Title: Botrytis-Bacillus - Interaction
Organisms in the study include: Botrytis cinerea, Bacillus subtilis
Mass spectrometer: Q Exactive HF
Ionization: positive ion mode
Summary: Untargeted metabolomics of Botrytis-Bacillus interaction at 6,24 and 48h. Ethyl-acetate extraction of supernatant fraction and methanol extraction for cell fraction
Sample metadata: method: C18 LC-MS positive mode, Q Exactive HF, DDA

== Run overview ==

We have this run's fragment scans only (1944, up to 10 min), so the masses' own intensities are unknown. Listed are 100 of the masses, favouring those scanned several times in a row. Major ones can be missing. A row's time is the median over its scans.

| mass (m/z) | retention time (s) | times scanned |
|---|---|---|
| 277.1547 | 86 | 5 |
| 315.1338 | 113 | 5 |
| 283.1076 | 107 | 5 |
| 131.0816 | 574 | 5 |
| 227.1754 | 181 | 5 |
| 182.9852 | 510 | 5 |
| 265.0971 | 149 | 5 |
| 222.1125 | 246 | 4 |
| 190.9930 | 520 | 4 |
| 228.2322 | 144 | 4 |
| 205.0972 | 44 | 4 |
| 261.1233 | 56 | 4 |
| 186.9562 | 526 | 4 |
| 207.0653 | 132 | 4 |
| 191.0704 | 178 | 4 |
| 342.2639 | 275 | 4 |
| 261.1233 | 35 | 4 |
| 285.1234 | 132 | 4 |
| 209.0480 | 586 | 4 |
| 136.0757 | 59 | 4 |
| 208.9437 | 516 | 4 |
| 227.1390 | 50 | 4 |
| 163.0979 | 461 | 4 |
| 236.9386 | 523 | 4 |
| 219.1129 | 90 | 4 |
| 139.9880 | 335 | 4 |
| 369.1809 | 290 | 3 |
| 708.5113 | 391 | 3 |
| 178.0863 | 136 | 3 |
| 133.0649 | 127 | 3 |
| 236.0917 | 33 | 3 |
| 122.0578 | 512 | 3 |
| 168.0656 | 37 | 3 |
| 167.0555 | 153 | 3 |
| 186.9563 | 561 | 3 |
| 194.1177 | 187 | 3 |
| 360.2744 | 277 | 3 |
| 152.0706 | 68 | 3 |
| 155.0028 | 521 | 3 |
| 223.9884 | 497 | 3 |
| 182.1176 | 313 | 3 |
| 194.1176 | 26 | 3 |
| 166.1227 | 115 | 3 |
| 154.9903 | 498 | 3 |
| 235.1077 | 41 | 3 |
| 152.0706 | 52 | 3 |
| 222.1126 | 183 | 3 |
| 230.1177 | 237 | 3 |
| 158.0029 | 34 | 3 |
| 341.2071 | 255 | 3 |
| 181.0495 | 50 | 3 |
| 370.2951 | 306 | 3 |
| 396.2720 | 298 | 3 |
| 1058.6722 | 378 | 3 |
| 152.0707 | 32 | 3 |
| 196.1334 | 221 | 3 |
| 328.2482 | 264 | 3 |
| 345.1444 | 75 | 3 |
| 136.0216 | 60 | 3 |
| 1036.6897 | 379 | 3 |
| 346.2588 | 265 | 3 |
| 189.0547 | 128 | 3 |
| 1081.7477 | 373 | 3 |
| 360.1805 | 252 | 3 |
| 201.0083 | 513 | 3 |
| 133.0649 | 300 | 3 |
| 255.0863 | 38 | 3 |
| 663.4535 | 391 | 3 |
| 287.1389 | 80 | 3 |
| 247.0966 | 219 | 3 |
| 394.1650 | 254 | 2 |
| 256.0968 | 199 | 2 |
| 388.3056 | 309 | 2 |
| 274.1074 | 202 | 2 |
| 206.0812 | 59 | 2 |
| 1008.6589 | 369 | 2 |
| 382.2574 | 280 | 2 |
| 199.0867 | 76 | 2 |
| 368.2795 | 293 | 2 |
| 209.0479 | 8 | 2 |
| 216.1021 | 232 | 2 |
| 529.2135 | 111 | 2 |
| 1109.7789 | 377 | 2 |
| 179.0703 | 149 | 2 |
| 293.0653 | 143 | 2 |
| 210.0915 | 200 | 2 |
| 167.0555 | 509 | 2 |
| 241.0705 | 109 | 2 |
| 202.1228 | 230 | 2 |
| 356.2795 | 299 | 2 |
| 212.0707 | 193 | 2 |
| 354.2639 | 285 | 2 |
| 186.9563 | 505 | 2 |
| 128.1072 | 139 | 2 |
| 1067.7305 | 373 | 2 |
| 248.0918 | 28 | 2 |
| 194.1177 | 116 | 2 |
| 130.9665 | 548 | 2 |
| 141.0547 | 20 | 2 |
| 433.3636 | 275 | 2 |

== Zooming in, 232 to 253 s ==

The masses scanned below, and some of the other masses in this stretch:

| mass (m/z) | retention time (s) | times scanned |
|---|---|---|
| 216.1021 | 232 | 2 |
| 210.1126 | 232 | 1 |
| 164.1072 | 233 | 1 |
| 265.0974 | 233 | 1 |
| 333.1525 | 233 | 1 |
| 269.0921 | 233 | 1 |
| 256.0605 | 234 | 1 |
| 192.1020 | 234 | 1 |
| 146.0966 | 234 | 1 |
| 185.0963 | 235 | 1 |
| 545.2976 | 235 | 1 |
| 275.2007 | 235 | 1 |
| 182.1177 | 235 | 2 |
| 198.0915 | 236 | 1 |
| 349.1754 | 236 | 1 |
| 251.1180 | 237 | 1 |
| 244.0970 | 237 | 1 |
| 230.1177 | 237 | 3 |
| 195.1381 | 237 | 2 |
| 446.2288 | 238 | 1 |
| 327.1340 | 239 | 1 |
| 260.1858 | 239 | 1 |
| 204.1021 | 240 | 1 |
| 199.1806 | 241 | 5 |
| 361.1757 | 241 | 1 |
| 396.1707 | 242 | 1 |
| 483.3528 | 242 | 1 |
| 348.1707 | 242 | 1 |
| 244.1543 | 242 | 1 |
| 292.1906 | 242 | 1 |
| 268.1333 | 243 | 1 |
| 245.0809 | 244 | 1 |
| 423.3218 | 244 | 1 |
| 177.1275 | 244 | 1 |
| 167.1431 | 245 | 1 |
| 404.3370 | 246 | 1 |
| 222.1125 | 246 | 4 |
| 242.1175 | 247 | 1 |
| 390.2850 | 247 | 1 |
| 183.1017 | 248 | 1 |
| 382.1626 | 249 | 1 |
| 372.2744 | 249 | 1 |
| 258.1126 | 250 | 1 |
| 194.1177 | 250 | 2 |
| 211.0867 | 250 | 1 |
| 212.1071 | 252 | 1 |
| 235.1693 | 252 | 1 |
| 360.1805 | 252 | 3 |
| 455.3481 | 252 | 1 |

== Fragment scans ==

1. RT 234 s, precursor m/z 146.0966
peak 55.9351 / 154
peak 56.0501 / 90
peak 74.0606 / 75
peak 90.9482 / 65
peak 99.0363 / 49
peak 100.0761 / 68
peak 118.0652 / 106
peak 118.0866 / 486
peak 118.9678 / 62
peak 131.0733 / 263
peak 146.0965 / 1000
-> Composition C10H12N+; not identified further.

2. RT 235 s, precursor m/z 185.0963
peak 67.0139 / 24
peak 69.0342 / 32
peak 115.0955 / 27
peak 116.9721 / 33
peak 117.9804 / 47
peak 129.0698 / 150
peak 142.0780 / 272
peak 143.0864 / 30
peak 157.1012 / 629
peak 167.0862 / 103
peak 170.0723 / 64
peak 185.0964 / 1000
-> Composition C13H13O+; not identified further. Confidence 1.00.
Peak assignments: 185.0964: precursor | 170.0723: C12H10O+• | 167.0862: C13H11+ (loss of H2O) | 157.1012: C12H13+ (loss of CO) | 143.0864: C11H11+ (loss of C2H2O) | 142.0780: C11H10+• | 129.0698: C10H9+ (loss of C3H4O) | 69.0342: C4H5O+

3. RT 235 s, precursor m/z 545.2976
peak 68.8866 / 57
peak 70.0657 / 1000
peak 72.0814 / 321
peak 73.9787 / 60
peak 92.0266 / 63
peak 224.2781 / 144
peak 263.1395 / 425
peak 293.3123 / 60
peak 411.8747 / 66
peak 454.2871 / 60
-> C28H41N4O7+; most likely C28H40N4O7 as [M+H]+. No structure assigned. Confidence 0.84.
Peak assignments: 263.1395: C14H19N2O3+ | 72.0814: C4H10N+ | 70.0657: C4H8N+

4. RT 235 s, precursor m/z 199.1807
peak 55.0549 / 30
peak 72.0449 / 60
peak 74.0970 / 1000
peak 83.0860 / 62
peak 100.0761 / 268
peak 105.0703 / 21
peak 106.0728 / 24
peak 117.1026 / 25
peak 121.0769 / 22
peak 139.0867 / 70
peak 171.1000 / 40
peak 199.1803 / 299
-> C11H23N2O+; most likely C11H22N2O as [M+H]+. No structure assigned. Confidence 0.95. Likely class: Organic carbonic acids and derivatives.
Possible structures for C11H22N2O [M+H]+ (probability): 3-cyclohexyl-1,1-diethylurea, CCN(CC)C(=O)NC1CCCCC1: 0.20 | none of these: 0.80
Peak assignments: 199.1803: precursor | 100.0761: C5H10NO+ (loss of C6H13N) | 83.0860: C6H11+ | 74.0970: C4H12N+ | 72.0449: C3H6NO+

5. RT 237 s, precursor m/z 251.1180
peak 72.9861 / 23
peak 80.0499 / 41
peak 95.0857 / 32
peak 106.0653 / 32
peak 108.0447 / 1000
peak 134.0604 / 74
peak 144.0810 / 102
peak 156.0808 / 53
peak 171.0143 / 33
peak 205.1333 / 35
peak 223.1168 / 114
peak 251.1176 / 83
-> C16H15N2O+; most likely C16H14N2O as [M+H]+. No structure assigned. Confidence 0.95.
Possible structures for C16H14N2O [M+H]+ (probability): O=Cc1ccc2n1CCc1c([nH]c3ccccc13)C2: 0.16 | O=Cc1ccc2n1C(c1c[nH]c3ccccc13)CC2 (in silico): 0.05 | none of these: 0.79
Peak assignments: 251.1176: precursor | 156.0808: C11H10N+ (loss of C5H5NO) | 144.0810: C10H10N+ | 134.0604: C8H8NO+ | 108.0447: C6H6NO+ | 80.0499: C5H6N+

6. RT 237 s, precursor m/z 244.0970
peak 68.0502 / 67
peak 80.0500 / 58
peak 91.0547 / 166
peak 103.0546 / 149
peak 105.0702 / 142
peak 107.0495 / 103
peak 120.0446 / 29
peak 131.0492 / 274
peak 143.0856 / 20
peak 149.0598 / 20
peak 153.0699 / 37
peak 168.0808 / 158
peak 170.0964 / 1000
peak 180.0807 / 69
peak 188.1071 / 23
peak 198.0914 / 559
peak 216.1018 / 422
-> Likely 2-(2-formylpyrrol-1-yl)-3-phenylpropanoic acid, O=Cc1cccn1C(Cc1ccccc1)C(=O)O (C14H13NO3, [M+H]+). Confidence 0.71.
Possible structures for C14H13NO3 [M+H]+ (probability): 2-(2-formylpyrrol-1-yl)-3-phenylpropanoic acid, O=Cc1cccn1C(Cc1ccccc1)C(=O)O: 0.71 | O=C(O)C1=CCC2C(Cc3ccccc3)C(=O)N12: 0.04 | none of these: 0.25
Peak assignments: 216.1018: C13H14NO2+ (loss of CO) | 198.0914: C13H12NO+ (loss of CH2O2) | 180.0807: C13H10N+ (loss of CH2O2 + H2O) | 170.0964: C12H12N+ (loss of C2H2O3) | 168.0808: C12H10N+ (loss of C2H4O3) | 131.0492: C9H7O+ | 107.0495: C7H7O+ | 105.0702: C8H9+ | 103.0546: C8H7+ | 91.0547: C7H7+ benzyl/tropylium | 80.0500: C5H6N+ | 68.0502: C4H6N+

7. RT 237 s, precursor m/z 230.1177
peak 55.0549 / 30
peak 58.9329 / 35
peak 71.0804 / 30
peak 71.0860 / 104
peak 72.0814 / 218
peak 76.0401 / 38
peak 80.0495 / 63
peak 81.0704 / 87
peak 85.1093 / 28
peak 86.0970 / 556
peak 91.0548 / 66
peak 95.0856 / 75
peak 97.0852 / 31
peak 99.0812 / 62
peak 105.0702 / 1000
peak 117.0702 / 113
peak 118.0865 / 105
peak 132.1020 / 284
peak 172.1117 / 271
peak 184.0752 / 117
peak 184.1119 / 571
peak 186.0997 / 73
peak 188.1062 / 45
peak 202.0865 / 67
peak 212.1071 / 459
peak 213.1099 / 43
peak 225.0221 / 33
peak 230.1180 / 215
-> C14H16NO2+; most likely C14H15NO2 as [M+H]+. No structure assigned. Confidence 0.96.
Possible structures for C14H15NO2 [M+H]+ (probability): O=C(CO)c1cccn1CCc1ccccc1 (in silico): 0.12 | Ganodine, O=Cc1ccc(CO)n1CCc1ccccc1: 0.11 | none of these: 0.77
Peak assignments: 230.1180: precursor | 212.1071: C14H14NO+ (loss of H2O) | 202.0865: C12H12NO2+ (loss of C2H4) | 184.1119: C13H14N+ (loss of CH2O2) | 184.0752: C12H10NO+ (loss of C2H6O) | 172.1117: C12H14N+ (loss of C2H2O2) | 117.0702: C9H9+ | 105.0702: C8H9+ | 99.0812: C6H11O+ | 95.0856: C7H11+ | 91.0548: C7H7+ | 81.0704: C6H9+ | 80.0495: C5H6N+ | 72.0814: C4H10N+ | 71.0860: C5H11+

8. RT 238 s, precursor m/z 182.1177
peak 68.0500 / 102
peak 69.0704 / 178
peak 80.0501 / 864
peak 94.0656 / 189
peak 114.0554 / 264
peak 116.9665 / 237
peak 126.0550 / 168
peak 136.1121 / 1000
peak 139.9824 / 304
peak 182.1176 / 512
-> C10H16NO2+; most likely C10H15NO2 as [M+H]+. No structure assigned. Confidence 0.96. Likely class: Carboxylic acids and derivatives.
Possible structures for C10H15NO2 [M+H]+ (probability): 4-methyl-2-(1h-pyrrol-1-yl)pentanoic acid, CC(C)CC(C(=O)O)n1cccc1: 0.24 | 3-methyl-2-pyrrol-1-ylpentanoic acid, CCC(C)C(C(=O)O)n1cccc1: 0.06 | none of these: 0.70
Peak assignments: 182.1176: precursor | 136.1121: C9H14N+ (loss of CH2O2) | 126.0550: C6H8NO2+ (loss of C4H8) | 114.0554: C5H8NO2+ (loss of C5H8) | 94.0656: C6H8N+ (loss of C4H8O2) | 80.0501: C5H6N+ | 69.0704: C5H9+ | 68.0500: C4H6N+

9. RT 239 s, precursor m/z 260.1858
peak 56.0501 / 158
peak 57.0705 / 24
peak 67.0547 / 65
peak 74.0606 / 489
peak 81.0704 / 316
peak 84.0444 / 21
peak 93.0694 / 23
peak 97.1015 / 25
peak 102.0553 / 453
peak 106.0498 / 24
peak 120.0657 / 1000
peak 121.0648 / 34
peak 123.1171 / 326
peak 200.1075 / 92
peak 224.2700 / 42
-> Composition C13H26NO4+; not identified further. Confidence 1.00. Likely class: Carboxylic acids and derivatives.
Peak assignments: 123.1171: C9H15+ | 120.0657: C4H10NO3+ | 102.0553: C4H8NO2+ | 81.0704: C6H9+ | 74.0606: C3H8NO+ | 67.0547: C5H7+ | 56.0501: C3H6N+

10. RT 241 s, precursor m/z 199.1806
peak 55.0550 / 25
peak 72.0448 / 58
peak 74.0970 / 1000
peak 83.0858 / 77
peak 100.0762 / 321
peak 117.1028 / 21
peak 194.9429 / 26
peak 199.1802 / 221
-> C11H23N2O+; most likely C11H22N2O as [M+H]+. No structure assigned. Confidence 0.96. Likely class: Organic carbonic acids and derivatives.
Possible structures for C11H22N2O [M+H]+ (probability): 3-cyclohexyl-1,1-diethylurea, CCN(CC)C(=O)NC1CCCCC1: 0.20 | none of these: 0.80
Peak assignments: 199.1802: precursor | 100.0762: C5H10NO+ (loss of C6H13N) | 83.0858: C6H11+ | 74.0970: C4H12N+ | 72.0448: C3H6NO+

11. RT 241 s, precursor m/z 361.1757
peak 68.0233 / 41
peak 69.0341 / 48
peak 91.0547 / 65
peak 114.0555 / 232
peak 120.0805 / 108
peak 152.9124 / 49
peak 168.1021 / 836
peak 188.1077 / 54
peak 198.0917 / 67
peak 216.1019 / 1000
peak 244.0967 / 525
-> Tentative formulas, best first: C19H25N2O5+ 0.89. If right, neutral C19H24N2O5, [M+H]+. Under C19H25N2O5+: assigned ions: 244.0967 C14H14NO3+, 216.1019 C13H14NO2+, 198.0917 C13H12NO+, 188.1077 C12H14NO+, 168.1021 C9H14NO2+, 120.0805 C8H10N+, 114.0555 C5H8NO2+, 91.0547 C7H7+, 69.0341 C4H5O+. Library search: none.

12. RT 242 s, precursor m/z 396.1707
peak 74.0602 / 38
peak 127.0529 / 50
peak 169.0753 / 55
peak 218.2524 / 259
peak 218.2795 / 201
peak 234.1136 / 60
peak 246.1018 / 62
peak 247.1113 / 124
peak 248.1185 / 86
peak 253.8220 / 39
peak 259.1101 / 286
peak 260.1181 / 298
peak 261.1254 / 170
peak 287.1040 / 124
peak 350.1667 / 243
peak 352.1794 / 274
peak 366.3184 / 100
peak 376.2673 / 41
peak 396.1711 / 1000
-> Mass differences fit CH2O2 to 350.1667. Fragments with one fitting formula: 74.0602 C3H8NO+. Formula: undetermined. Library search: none.

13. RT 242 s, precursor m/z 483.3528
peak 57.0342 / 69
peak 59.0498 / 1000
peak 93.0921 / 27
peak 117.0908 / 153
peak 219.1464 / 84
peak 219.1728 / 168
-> Likely PPG (8), CC(O)COC(C)COC(C)COC(C)COC(C)COC(C)COC(C)COC(C)CO or a close isomer (C24H50O9, [M+H]+). Confidence 0.75. Likely class: Organooxygen compounds.
Possible structures for C24H50O9 [M+H]+ (probability): PPG (8), CC(O)COC(C)COC(C)COC(C)COC(C)COC(C)COC(C)COC(C)CO: 0.41 | CC(O)COC(C)COC(C)COC(C)COCC(C)OCC(C)OCC(C)OCC(C)O: 0.06 | none of these: 0.53
Peak assignments: 117.0908: C6H13O2+ | 59.0498: C3H7O+ | 57.0342: C3H5O+

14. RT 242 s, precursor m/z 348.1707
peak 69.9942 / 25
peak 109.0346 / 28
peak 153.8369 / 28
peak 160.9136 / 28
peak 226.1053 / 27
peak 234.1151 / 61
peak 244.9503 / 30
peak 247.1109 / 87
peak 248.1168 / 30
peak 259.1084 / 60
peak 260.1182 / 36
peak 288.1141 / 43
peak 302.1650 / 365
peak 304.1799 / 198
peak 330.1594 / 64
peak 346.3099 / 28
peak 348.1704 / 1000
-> C21H22N3O2+; most likely C21H21N3O2 as [M+H]+. No structure assigned. A better scan would help confirm this. Confidence 0.72.
Peak assignments: 348.1704: precursor | 302.1650: C20H20N3+ (loss of CH2O2) | 288.1141: C18H14N3O+ (loss of C3H8O) | 260.1182: C17H14N3+ (loss of C4H8O2) | 247.1109: C16H13N3+• | 234.1151: C16H14N2+•

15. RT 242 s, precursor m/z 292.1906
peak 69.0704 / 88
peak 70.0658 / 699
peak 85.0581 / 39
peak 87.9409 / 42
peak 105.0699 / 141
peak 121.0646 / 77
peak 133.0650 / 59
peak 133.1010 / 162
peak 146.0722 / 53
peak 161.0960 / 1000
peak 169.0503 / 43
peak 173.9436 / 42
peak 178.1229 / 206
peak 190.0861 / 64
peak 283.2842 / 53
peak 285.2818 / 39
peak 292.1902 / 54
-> C17H26NO3+; most likely C17H25NO3 as [M+H]+. No structure assigned. Confidence 0.90.
Peak assignments: 292.1902: precursor | 190.0861: C11H12NO2+ | 178.1229: C11H16NO+ | 161.0960: C11H13O+ | 133.1010: C10H13+ | 133.0650: C9H9O+ | 121.0646: C8H9O+ | 105.0699: C8H9+ | 70.0658: C4H8N+ | 69.0704: C5H9+

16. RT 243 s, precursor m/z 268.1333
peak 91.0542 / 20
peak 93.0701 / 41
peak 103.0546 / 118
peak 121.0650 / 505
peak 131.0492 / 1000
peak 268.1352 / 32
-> Composition C17H18NO2+; not identified further. Confidence 1.00. Likely class: Cinnamic acids and derivatives.
Peak assignments: 268.1352: precursor | 131.0492: C9H7O+ | 121.0650: C8H9O+ | 103.0546: C8H7+ | 93.0701: C7H9+

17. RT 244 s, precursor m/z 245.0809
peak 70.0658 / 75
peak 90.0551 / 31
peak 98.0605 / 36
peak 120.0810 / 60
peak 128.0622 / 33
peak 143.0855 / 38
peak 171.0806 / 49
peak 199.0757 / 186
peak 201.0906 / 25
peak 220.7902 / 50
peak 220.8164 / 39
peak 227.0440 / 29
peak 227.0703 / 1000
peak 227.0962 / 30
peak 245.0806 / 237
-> C14H13O4+; most likely C14H12O4 as [M+H]+. No structure assigned. Confidence 0.85.
Peak assignments: 245.0806: precursor | 227.0703: C14H11O3+ (loss of H2O) | 199.0757: C13H11O2+ (loss of CH2O2) | 171.0806: C12H11O+ (loss of C2H2O3)

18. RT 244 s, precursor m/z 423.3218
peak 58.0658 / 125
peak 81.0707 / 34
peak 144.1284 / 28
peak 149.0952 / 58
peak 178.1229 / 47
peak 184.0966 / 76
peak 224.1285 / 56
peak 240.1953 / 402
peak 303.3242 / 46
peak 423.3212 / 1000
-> C24H43N2O4+; most likely C24H42N2O4 as [M+H]+. No structure assigned. Confidence 0.88. Likely class: Carboxylic acids and derivatives.
Possible structures for C24H42N2O4 [M+H]+ (probability): CC1(C)CC2(CC(C)(C)N1)OC1(CCCCCCCCCCC1)N(CC(=O)O)C2=O (in silico): 0.15 | none of these: 0.85
Peak assignments: 423.3212: precursor | 240.1953: C14H26NO2+ | 224.1285: C12H18NO3+ | 184.0966: C9H14NO3+ | 178.1229: C11H16NO+ | 81.0707: C6H9+ | 58.0658: C3H8N+

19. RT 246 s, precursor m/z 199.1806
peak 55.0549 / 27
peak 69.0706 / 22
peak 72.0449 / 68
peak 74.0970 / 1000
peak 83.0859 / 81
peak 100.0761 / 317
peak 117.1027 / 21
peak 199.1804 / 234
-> C11H23N2O+; most likely C11H22N2O as [M+H]+. No structure assigned. Confidence 0.96. Likely class: Organic carbonic acids and derivatives.
Possible structures for C11H22N2O [M+H]+ (probability): 3-cyclohexyl-1,1-diethylurea, CCN(CC)C(=O)NC1CCCCC1: 0.20 | none of these: 0.80
Peak assignments: 199.1804: precursor | 100.0761: C5H10NO+ (loss of C6H13N) | 83.0859: C6H11+ | 74.0970: C4H12N+ | 72.0449: C3H6NO+

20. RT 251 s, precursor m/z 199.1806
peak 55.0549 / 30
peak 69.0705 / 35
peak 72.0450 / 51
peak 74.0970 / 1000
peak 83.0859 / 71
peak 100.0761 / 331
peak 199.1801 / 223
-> C11H23N2O+; most likely C11H22N2O as [M+H]+. No structure assigned. Confidence 0.96. Likely class: Organic carbonic acids and derivatives.
Possible structures for C11H22N2O [M+H]+ (probability): 3-cyclohexyl-1,1-diethylurea, CCN(CC)C(=O)NC1CCCCC1: 0.20 | none of these: 0.80
Peak assignments: 199.1801: precursor | 100.0761: C5H10NO+ (loss of C6H13N) | 83.0859: C6H11+ | 74.0970: C4H12N+ | 72.0450: C3H6NO+

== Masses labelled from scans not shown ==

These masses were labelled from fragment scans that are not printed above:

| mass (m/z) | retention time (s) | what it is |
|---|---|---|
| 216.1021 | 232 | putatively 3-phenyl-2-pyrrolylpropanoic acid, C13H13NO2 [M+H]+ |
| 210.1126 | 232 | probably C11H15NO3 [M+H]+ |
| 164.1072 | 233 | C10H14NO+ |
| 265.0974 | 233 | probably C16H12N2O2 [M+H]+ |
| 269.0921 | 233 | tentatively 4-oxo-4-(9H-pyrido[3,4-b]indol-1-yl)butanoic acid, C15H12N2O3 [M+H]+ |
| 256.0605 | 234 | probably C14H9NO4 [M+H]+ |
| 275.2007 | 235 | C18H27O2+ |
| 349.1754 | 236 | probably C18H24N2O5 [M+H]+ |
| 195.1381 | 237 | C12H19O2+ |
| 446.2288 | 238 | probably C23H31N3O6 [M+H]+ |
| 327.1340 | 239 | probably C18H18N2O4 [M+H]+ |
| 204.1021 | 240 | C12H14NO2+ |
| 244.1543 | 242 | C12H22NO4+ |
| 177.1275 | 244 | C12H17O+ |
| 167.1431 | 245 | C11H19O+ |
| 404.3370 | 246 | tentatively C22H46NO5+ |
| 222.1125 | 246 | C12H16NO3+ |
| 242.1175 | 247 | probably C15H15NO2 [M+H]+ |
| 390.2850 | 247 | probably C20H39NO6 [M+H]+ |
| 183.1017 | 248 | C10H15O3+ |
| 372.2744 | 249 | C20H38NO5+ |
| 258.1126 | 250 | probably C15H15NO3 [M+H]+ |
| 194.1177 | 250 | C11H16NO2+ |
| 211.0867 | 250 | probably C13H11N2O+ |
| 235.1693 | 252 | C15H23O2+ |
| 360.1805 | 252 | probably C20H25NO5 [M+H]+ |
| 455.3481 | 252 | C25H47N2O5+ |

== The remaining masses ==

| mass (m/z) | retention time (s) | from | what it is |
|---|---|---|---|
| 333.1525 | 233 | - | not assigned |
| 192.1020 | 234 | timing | probably [M+H-H2O]+ of the molecule that gives 210.1126 (C11H15NO3) |
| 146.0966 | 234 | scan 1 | probably C10H12N+ |
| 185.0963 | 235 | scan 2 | C13H13O+ |
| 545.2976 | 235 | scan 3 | probably C28H40N4O7 [M+H]+ |
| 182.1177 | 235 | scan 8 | probably C10H15NO2 [M+H]+ |
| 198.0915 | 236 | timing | probably [M+H-H2O]+ of the molecule that gives 216.1021 (putatively 3-phenyl-2-pyrrolylpropanoic acid) |
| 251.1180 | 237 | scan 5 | probably C16H14N2O [M+H]+ |
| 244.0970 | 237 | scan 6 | likely 2-(2-formylpyrrol-1-yl)-3-phenylpropanoic acid, C14H13NO3 [M+H]+ |
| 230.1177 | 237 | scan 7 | probably C14H15NO2 [M+H]+ |
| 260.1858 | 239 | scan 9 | C13H26NO4+ |
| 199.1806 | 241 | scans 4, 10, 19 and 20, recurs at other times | probably C11H22N2O [M+H]+ (perhaps background, or a peak's tail) |
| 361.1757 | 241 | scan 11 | not assigned |
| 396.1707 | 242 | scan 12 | not assigned |
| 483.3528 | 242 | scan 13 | likely PPG (8) or an isomer, C24H50O9 [M+H]+, usually a lab contaminant |
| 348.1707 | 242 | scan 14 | probably C21H21N3O2 [M+H]+ |
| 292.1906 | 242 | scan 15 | probably C17H25NO3 [M+H]+ |
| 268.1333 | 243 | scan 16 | C17H18NO2+ |
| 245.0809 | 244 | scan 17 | probably C14H12O4 [M+H]+ |
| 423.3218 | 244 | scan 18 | probably C24H42N2O4 [M+H]+ |
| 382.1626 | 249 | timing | probably [M+Na]+ of the molecule that gives 360.1805 (C20H25NO5) |
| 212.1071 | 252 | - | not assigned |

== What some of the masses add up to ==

- At 232 s, 2 masses probably come from one molecule, putatively 3-phenyl-2-pyrrolylpropanoic acid (C13H13NO2): 216.1021 [M+H]+ and 198.0915 [M+H-H2O]+.
- At 232 s, 2 masses probably come from one molecule, C11H15NO3: 210.1126 [M+H]+ and 192.1020 [M+H-H2O]+.
- At 252 s, 2 masses probably come from one molecule, C20H25NO5: 360.1805 [M+H]+ and 382.1626 [M+Na]+.